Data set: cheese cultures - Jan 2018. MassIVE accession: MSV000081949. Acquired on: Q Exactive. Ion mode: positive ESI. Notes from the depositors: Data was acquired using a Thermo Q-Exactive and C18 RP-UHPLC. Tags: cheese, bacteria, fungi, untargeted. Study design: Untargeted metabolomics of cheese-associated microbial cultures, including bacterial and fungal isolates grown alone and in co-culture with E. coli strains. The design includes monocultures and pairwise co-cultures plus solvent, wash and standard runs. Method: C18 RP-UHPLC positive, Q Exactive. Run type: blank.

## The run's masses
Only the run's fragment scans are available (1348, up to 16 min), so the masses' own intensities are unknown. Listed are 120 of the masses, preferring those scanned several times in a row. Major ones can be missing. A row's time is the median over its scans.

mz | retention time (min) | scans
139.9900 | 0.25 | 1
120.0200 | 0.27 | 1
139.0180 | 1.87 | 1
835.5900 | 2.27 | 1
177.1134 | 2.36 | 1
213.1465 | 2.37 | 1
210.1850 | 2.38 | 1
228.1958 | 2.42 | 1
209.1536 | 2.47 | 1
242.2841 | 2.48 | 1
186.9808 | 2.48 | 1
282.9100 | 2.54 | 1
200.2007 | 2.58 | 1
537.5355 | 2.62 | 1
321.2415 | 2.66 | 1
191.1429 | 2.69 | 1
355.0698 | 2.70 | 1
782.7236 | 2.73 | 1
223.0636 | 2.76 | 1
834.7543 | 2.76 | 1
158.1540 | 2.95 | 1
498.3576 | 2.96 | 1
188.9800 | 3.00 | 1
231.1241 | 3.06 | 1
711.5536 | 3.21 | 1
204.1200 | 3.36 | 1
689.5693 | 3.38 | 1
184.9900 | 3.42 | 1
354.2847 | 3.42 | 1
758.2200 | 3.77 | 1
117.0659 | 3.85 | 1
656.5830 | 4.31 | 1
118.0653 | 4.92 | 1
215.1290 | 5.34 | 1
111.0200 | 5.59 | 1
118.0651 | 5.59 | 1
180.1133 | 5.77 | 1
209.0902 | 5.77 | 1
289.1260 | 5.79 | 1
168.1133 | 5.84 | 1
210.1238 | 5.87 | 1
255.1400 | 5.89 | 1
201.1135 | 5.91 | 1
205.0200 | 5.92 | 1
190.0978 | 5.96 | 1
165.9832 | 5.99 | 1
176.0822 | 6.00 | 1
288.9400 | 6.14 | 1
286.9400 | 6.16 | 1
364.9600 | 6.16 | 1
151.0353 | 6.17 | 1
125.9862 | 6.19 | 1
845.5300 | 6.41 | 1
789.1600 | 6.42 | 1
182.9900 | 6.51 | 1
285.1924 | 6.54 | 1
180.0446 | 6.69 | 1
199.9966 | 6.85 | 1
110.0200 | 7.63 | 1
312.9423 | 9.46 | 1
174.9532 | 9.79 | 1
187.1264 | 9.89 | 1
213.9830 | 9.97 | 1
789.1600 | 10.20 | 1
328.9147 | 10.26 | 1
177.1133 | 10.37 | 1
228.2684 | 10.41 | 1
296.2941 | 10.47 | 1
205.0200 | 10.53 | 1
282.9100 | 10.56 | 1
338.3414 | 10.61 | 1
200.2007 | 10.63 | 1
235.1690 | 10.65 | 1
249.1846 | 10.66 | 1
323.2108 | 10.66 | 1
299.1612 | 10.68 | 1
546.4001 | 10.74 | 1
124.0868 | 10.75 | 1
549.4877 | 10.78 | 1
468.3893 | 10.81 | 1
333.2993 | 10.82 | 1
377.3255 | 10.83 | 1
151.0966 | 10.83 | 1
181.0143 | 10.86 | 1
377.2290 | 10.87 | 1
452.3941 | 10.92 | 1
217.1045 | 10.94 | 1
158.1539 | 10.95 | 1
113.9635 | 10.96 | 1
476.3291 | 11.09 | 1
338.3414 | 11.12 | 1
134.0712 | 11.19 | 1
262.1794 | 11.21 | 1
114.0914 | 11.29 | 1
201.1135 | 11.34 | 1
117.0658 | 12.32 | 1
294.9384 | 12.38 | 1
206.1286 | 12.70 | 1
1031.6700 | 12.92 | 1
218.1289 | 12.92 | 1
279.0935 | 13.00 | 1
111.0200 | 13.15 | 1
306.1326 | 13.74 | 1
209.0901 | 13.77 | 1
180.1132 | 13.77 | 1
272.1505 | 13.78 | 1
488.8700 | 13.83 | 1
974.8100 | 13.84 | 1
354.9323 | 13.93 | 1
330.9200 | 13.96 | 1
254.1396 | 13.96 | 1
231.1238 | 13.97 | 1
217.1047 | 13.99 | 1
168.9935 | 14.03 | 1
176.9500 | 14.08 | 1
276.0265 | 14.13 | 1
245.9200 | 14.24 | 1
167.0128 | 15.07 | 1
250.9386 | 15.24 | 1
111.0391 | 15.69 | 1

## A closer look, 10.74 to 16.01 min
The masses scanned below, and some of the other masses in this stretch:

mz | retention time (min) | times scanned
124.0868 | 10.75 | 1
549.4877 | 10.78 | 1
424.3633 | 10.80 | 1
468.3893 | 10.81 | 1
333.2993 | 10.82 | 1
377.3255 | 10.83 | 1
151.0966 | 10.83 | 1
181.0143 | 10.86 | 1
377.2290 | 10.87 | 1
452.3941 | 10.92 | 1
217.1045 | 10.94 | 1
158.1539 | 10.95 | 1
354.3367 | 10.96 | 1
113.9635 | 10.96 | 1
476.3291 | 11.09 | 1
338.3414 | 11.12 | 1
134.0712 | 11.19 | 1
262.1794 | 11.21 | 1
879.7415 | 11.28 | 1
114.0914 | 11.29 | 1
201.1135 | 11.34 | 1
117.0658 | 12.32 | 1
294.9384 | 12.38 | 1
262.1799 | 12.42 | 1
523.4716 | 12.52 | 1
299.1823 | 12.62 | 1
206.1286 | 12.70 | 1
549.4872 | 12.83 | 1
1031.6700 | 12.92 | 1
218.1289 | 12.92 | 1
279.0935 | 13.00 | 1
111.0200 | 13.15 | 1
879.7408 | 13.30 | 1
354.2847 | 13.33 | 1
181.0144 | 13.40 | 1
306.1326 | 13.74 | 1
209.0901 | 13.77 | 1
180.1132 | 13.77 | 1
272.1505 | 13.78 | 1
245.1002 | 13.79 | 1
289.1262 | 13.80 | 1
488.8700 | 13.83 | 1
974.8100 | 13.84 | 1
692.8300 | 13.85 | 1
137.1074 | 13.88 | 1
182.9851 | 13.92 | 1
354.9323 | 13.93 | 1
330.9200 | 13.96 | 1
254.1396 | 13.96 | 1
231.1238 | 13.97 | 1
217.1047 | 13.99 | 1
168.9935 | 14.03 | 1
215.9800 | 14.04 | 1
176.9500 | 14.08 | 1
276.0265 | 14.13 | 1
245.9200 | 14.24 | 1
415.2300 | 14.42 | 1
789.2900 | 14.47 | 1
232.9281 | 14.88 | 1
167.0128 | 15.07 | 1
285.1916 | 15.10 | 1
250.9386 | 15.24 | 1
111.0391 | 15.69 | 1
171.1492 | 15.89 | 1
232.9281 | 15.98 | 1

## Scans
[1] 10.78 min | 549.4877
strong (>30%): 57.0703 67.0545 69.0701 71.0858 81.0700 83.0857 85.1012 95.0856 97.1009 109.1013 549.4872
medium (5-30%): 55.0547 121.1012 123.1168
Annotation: Ion formula C35H65O4+; adduct and structure open. Estimated probability 1.00. Class: Glycerolipids.
Fragment ions: 55.0547 C4H7+ | 57.0703 C4H9+ | 67.0545 C5H7+ | 69.0701 C5H9+ | 71.0858 C5H11+ | 81.0700 C6H9+ | 83.0857 C6H11+ | 85.1012 C6H13+ | 95.0856 C7H11+ | 97.1009 C7H13+ | 109.1013 C8H13+ | 121.1012 C9H13+ | 123.1168 C9H15+ | 549.4872 C35H65O4+ (precursor)

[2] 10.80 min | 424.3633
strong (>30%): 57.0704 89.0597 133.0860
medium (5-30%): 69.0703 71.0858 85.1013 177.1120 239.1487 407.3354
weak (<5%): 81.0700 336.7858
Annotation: Laureth-5, CCCCCCCCCCCCOCCOCCOCCOCCOCCO or a close isomer (C22H46O6, [M+NH4]+). Estimated probability 0.93. Class: Organooxygen compounds.
Structure candidates for C22H46O6 [M+NH4]+, most likely first: Laureth-5, CCCCCCCCCCCCOCCOCCOCCOCCOCCO 0.38 | CCCCCC(C)CCCCCOCCOCCOCCOCCOCCO 0.07 | CCCCCCCCC(C)CCOCCOCCOCCOCCOCCO 0.06 | CCCCCCC(C)CCCCOCCOCCOCCOCCOCCO 0.03 | not listed 0.46
Fragment ions: 57.0704 C4H9+ | 69.0703 C5H9+ | 71.0858 C5H11+ | 85.1013 C6H13+ | 239.1487 C10H23O6+ | 407.3354 C22H47O6+ (loss of NH3)

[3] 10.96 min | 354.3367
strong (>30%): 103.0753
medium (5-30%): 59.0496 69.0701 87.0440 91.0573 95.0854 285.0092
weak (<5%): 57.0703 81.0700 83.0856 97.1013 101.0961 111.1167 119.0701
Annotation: Ion formula C22H44NO2+; adduct and structure open. Estimated probability 0.99.
Fragment ions: 57.0703 C4H9+ | 59.0496 C3H7O+ | 69.0701 C5H9+ | 81.0700 C6H9+ | 83.0856 C6H11+ | 87.0440 C4H7O2+ | 95.0854 C7H11+ | 97.1013 C7H13+ | 101.0961 C6H13O+ | 103.0753 C5H11O2+ | 111.1167 C8H15+

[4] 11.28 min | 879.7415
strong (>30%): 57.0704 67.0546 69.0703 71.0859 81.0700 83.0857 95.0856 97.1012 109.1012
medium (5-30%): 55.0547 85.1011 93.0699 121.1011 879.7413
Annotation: Ion C55H100NaO6+, likely [M+Na]+ of C55H100O6; structure open. Estimated probability 0.90. Class: Glycerolipids.
Fragment ions: 55.0547 C4H7+ | 57.0704 C4H9+ | 67.0546 C5H7+ | 69.0703 C5H9+ | 71.0859 C5H11+ | 81.0700 C6H9+ | 83.0857 C6H11+ | 85.1011 C6H13+ | 93.0699 C7H9+ | 95.0856 C7H11+ | 97.1012 C7H13+ | 109.1012 C8H13+ | 121.1011 C9H13+ | 879.7413 C55H100NaO6+ (precursor)

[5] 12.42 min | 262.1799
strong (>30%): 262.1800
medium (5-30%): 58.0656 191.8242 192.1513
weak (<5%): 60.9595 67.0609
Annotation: Ion formula C16H24NO2+; adduct and structure open. Estimated probability 0.94.
Fragment ions: 58.0656 C3H8N+ | 192.1513 C13H20O+• | 262.1800 C16H24NO2+ (precursor)

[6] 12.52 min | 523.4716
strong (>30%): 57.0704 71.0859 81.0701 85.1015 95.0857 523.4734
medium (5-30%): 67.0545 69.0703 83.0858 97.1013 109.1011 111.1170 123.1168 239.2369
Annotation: Ion formula C33H63O4+; adduct and structure open. Estimated probability 1.00. Class: Glycerolipids.
Fragment ions: 57.0704 C4H9+ | 67.0545 C5H7+ | 69.0703 C5H9+ | 71.0859 C5H11+ | 81.0701 C6H9+ | 83.0858 C6H11+ | 85.1015 C6H13+ | 95.0857 C7H11+ | 97.1013 C7H13+ | 109.1011 C8H13+ | 111.1170 C8H15+ | 123.1168 C9H15+ | 239.2369 C16H31O+ | 523.4734 C33H63O4+ (precursor)

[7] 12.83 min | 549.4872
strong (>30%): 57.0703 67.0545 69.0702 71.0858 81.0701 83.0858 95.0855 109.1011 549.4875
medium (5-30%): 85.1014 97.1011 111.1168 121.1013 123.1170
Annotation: Ion formula C35H65O4+; adduct and structure open. Estimated probability 1.00. Class: Glycerolipids.
Fragment ions: 57.0703 C4H9+ | 67.0545 C5H7+ | 69.0702 C5H9+ | 71.0858 C5H11+ | 81.0701 C6H9+ | 83.0858 C6H11+ | 85.1014 C6H13+ | 95.0855 C7H11+ | 97.1011 C7H13+ | 109.1011 C8H13+ | 111.1168 C8H15+ | 121.1013 C9H13+ | 123.1170 C9H15+ | 549.4875 C35H65O4+ (precursor)

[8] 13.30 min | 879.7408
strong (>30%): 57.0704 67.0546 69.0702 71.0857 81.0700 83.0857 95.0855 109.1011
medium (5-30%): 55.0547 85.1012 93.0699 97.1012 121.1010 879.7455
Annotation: Ion C55H100NaO6+, likely [M+Na]+ of C55H100O6; structure open. Estimated probability 0.90. Class: Glycerolipids.
Fragment ions: 55.0547 C4H7+ | 57.0704 C4H9+ | 67.0546 C5H7+ | 69.0702 C5H9+ | 71.0857 C5H11+ | 81.0700 C6H9+ | 83.0857 C6H11+ | 85.1012 C6H13+ | 93.0699 C7H9+ | 95.0855 C7H11+ | 97.1012 C7H13+ | 109.1011 C8H13+ | 121.1010 C9H13+ | 879.7455 C55H100NaO6+ (precursor)

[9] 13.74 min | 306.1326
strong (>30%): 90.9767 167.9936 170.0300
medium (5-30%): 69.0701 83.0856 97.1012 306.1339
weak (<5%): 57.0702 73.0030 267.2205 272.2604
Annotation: Low-mass fragments fit 97.1012 C7H13+, 83.0856 C6H11+, 69.0701 C5H9+.

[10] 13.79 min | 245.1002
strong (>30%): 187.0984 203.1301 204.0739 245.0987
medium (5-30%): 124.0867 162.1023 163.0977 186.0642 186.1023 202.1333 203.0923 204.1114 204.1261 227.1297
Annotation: Low-mass fragments fit 163.0977 C8H11N4+, 162.1023 C9H12N3+, 124.0867 C6H10N3+.

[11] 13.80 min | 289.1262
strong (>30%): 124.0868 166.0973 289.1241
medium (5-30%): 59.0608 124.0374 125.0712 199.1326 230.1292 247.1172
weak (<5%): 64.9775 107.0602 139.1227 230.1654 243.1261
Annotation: Low-mass fragments fit 166.0973 C8H12N3O+, 139.1227 C8H15N2+, 125.0712 C6H9N2O+, 124.0868 C6H10N3+, 107.0602 C6H7N2+, 59.0608 C2H7N2+.

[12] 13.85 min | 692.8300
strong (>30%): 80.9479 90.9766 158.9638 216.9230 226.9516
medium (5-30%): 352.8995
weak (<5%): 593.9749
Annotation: Likely inorganic or metal-containing ion. Estimated probability 0.80.

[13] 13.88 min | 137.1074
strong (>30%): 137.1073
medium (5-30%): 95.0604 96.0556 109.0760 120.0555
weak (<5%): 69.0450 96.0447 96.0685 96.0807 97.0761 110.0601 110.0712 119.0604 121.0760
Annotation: Ion C8H13N2+, likely [M+H]+ of C8H12N2; structure open. Estimated probability 0.81.
Structure candidates for C8H12N2 [M+H]+, most likely first: 2,3,5,6-Tetramethylpyrazine, Cc1nc(C)c(C)nc1C 0.06 | 3,5-dimethyl-1-prop-2-enylpyrazole, C=CCn1nc(C)cc1C 0.04 | 2-ethyl-3,5-dimethylpyrazine, CCc1ncc(C)nc1C 0.03 | not listed 0.87
Fragment ions: 69.0450 C3H5N2+ (loss of C5H8) | 95.0604 C5H7N2+ (loss of C3H6) | 96.0807 C6H10N+ (loss of C2H3N) | 97.0761 C5H9N2+ (loss of C3H4) | 109.0760 C6H9N2+ (loss of C2H4) | 121.0760 C7H9N2+ (loss of CH4) | 137.1073 C8H13N2+ (precursor)

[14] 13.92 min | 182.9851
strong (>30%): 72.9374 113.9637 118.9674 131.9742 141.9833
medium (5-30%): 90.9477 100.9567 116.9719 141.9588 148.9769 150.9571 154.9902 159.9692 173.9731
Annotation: Likely inorganic or metal-containing ion. Estimated probability 0.80.

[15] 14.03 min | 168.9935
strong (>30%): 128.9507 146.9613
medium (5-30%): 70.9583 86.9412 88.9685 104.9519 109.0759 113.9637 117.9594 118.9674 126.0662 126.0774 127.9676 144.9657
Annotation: Likely inorganic or metal-containing ion. Estimated probability 0.65.

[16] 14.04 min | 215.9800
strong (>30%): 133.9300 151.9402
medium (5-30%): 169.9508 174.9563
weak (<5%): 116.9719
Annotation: Likely inorganic or metal-containing ion. Estimated probability 0.80.

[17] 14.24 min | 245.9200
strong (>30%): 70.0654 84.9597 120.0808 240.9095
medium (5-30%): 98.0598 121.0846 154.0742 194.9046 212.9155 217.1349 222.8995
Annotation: No confident match or formula.

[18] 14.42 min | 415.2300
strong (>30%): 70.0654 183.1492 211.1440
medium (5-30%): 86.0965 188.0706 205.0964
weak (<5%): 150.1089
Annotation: Low-mass fragments fit 86.0965 C5H12N+, 70.0654 C4H8N+.

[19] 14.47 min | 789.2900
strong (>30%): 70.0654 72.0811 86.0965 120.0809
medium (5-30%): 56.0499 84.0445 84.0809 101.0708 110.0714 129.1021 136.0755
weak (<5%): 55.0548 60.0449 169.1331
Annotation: Low-mass fragments fit 136.0755 C8H10NO+, 129.1021 C6H13N2O+, 120.0809 C8H10N+, 110.0714 C5H8N3+, 101.0708 C4H9N2O+, 86.0965 C5H12N+, 84.0809 C5H10N+, 84.0445 C4H6NO+, 72.0811 C4H10N+, 70.0654 C4H8N+, 56.0499 C3H6N+.

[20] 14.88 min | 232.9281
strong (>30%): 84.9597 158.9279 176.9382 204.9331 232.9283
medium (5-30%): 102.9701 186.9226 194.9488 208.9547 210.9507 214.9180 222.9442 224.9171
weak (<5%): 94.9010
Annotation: Likely inorganic or metal-containing ion. Estimated probability 0.80.

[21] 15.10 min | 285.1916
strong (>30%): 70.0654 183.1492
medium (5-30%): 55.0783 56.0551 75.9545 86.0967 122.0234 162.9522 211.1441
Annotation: Tentatively Melanocyte-inhibiting factor, CC(C)CC(NC(=O)C1CCCN1)C(=O)NCC(N)=O or a related isomer (C13H24N4O3, [M+H]+). Estimated probability 0.68. Class: Carboxylic acids and derivatives.
Fragment ions: 70.0654 C4H8N+ | 86.0967 C5H12N+ | 122.0234 C6H4NO2+ | 183.1492 C10H19N2O+ | 211.1441 C11H19N2O2+ (loss of C2H6N2O)

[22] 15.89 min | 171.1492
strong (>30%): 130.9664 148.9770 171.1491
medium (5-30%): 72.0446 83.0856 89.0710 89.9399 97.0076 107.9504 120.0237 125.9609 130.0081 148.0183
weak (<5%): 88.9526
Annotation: Tentative composition C9H19N2O+. Much of the strong signal is not assigned to this ion.

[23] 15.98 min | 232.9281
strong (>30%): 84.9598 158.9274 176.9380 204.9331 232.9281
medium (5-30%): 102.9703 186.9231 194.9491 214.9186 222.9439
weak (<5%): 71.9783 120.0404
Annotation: Likely inorganic or metal-containing ion. Estimated probability 0.80.

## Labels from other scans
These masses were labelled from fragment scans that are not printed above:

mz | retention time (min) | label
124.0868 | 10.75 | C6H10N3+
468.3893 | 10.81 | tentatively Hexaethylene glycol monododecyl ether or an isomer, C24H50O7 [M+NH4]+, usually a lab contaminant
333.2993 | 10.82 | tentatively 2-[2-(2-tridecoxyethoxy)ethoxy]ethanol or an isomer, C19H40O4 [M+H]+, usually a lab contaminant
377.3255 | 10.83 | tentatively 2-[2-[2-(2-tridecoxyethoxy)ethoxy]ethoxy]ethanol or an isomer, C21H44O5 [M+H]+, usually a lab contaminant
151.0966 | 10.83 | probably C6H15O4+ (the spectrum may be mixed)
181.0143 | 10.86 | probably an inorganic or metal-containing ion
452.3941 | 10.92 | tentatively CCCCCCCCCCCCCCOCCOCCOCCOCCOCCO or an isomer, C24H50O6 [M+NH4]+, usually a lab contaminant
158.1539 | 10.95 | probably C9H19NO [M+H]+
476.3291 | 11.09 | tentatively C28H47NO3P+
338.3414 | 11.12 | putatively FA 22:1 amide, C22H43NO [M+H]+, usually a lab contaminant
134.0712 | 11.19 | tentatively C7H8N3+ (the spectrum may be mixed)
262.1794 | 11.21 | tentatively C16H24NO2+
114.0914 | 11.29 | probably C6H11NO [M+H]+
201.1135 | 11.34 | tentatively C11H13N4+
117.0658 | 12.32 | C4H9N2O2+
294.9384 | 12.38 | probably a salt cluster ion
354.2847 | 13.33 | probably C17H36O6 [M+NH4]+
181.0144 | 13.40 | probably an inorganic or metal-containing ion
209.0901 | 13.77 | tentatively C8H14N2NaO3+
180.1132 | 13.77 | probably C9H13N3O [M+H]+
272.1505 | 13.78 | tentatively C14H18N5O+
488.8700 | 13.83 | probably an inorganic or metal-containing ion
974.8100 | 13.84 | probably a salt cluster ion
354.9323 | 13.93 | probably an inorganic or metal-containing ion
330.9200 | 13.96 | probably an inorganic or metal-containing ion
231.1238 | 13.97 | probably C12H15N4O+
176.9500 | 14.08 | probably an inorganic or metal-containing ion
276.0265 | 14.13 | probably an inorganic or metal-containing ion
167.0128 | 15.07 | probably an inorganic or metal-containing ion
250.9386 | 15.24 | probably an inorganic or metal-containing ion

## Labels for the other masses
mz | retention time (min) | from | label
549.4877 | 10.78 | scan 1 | C35H65O4+
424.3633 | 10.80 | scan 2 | Laureth-5 or an isomer, C22H46O6 [M+NH4]+, usually a lab contaminant
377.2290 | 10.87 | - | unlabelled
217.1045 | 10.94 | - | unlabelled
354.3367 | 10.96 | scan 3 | C22H44NO2+
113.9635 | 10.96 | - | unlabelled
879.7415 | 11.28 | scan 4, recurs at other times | probably C55H100O6 [M+Na]+ (perhaps background, or a peak's tail)
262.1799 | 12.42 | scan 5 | C16H24NO2+
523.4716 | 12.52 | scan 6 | C33H63O4+
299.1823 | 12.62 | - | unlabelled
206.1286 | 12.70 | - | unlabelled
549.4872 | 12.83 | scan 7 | C35H65O4+
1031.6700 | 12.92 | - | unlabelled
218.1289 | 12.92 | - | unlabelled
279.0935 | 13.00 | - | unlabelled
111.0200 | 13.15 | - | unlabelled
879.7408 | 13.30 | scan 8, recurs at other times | probably C55H100O6 [M+Na]+ (perhaps background, or a peak's tail)
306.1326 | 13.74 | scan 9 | unlabelled
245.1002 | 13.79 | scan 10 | unlabelled
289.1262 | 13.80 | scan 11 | unlabelled
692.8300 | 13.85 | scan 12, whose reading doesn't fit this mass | unlabelled
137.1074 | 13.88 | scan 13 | probably C8H12N2 [M+H]+
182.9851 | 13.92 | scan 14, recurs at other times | probably an inorganic or metal-containing ion (perhaps background, or a peak's tail)
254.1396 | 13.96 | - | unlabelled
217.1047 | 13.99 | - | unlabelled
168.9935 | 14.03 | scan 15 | probably an inorganic or metal-containing ion
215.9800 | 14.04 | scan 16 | probably an inorganic or metal-containing ion
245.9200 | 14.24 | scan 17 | unlabelled
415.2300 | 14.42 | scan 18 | unlabelled
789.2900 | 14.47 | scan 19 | unlabelled
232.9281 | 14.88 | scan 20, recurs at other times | probably an inorganic or metal-containing ion (perhaps background, or a peak's tail)
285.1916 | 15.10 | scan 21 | tentatively Melanocyte-inhibiting factor or an isomer, C13H24N4O3 [M+H]+
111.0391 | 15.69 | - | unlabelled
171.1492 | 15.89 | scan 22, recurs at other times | tentatively C9H19N2O+ (the spectrum may be mixed) (perhaps background, or a peak's tail)
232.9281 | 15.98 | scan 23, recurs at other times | probably an inorganic or metal-containing ion (perhaps background, or a peak's tail)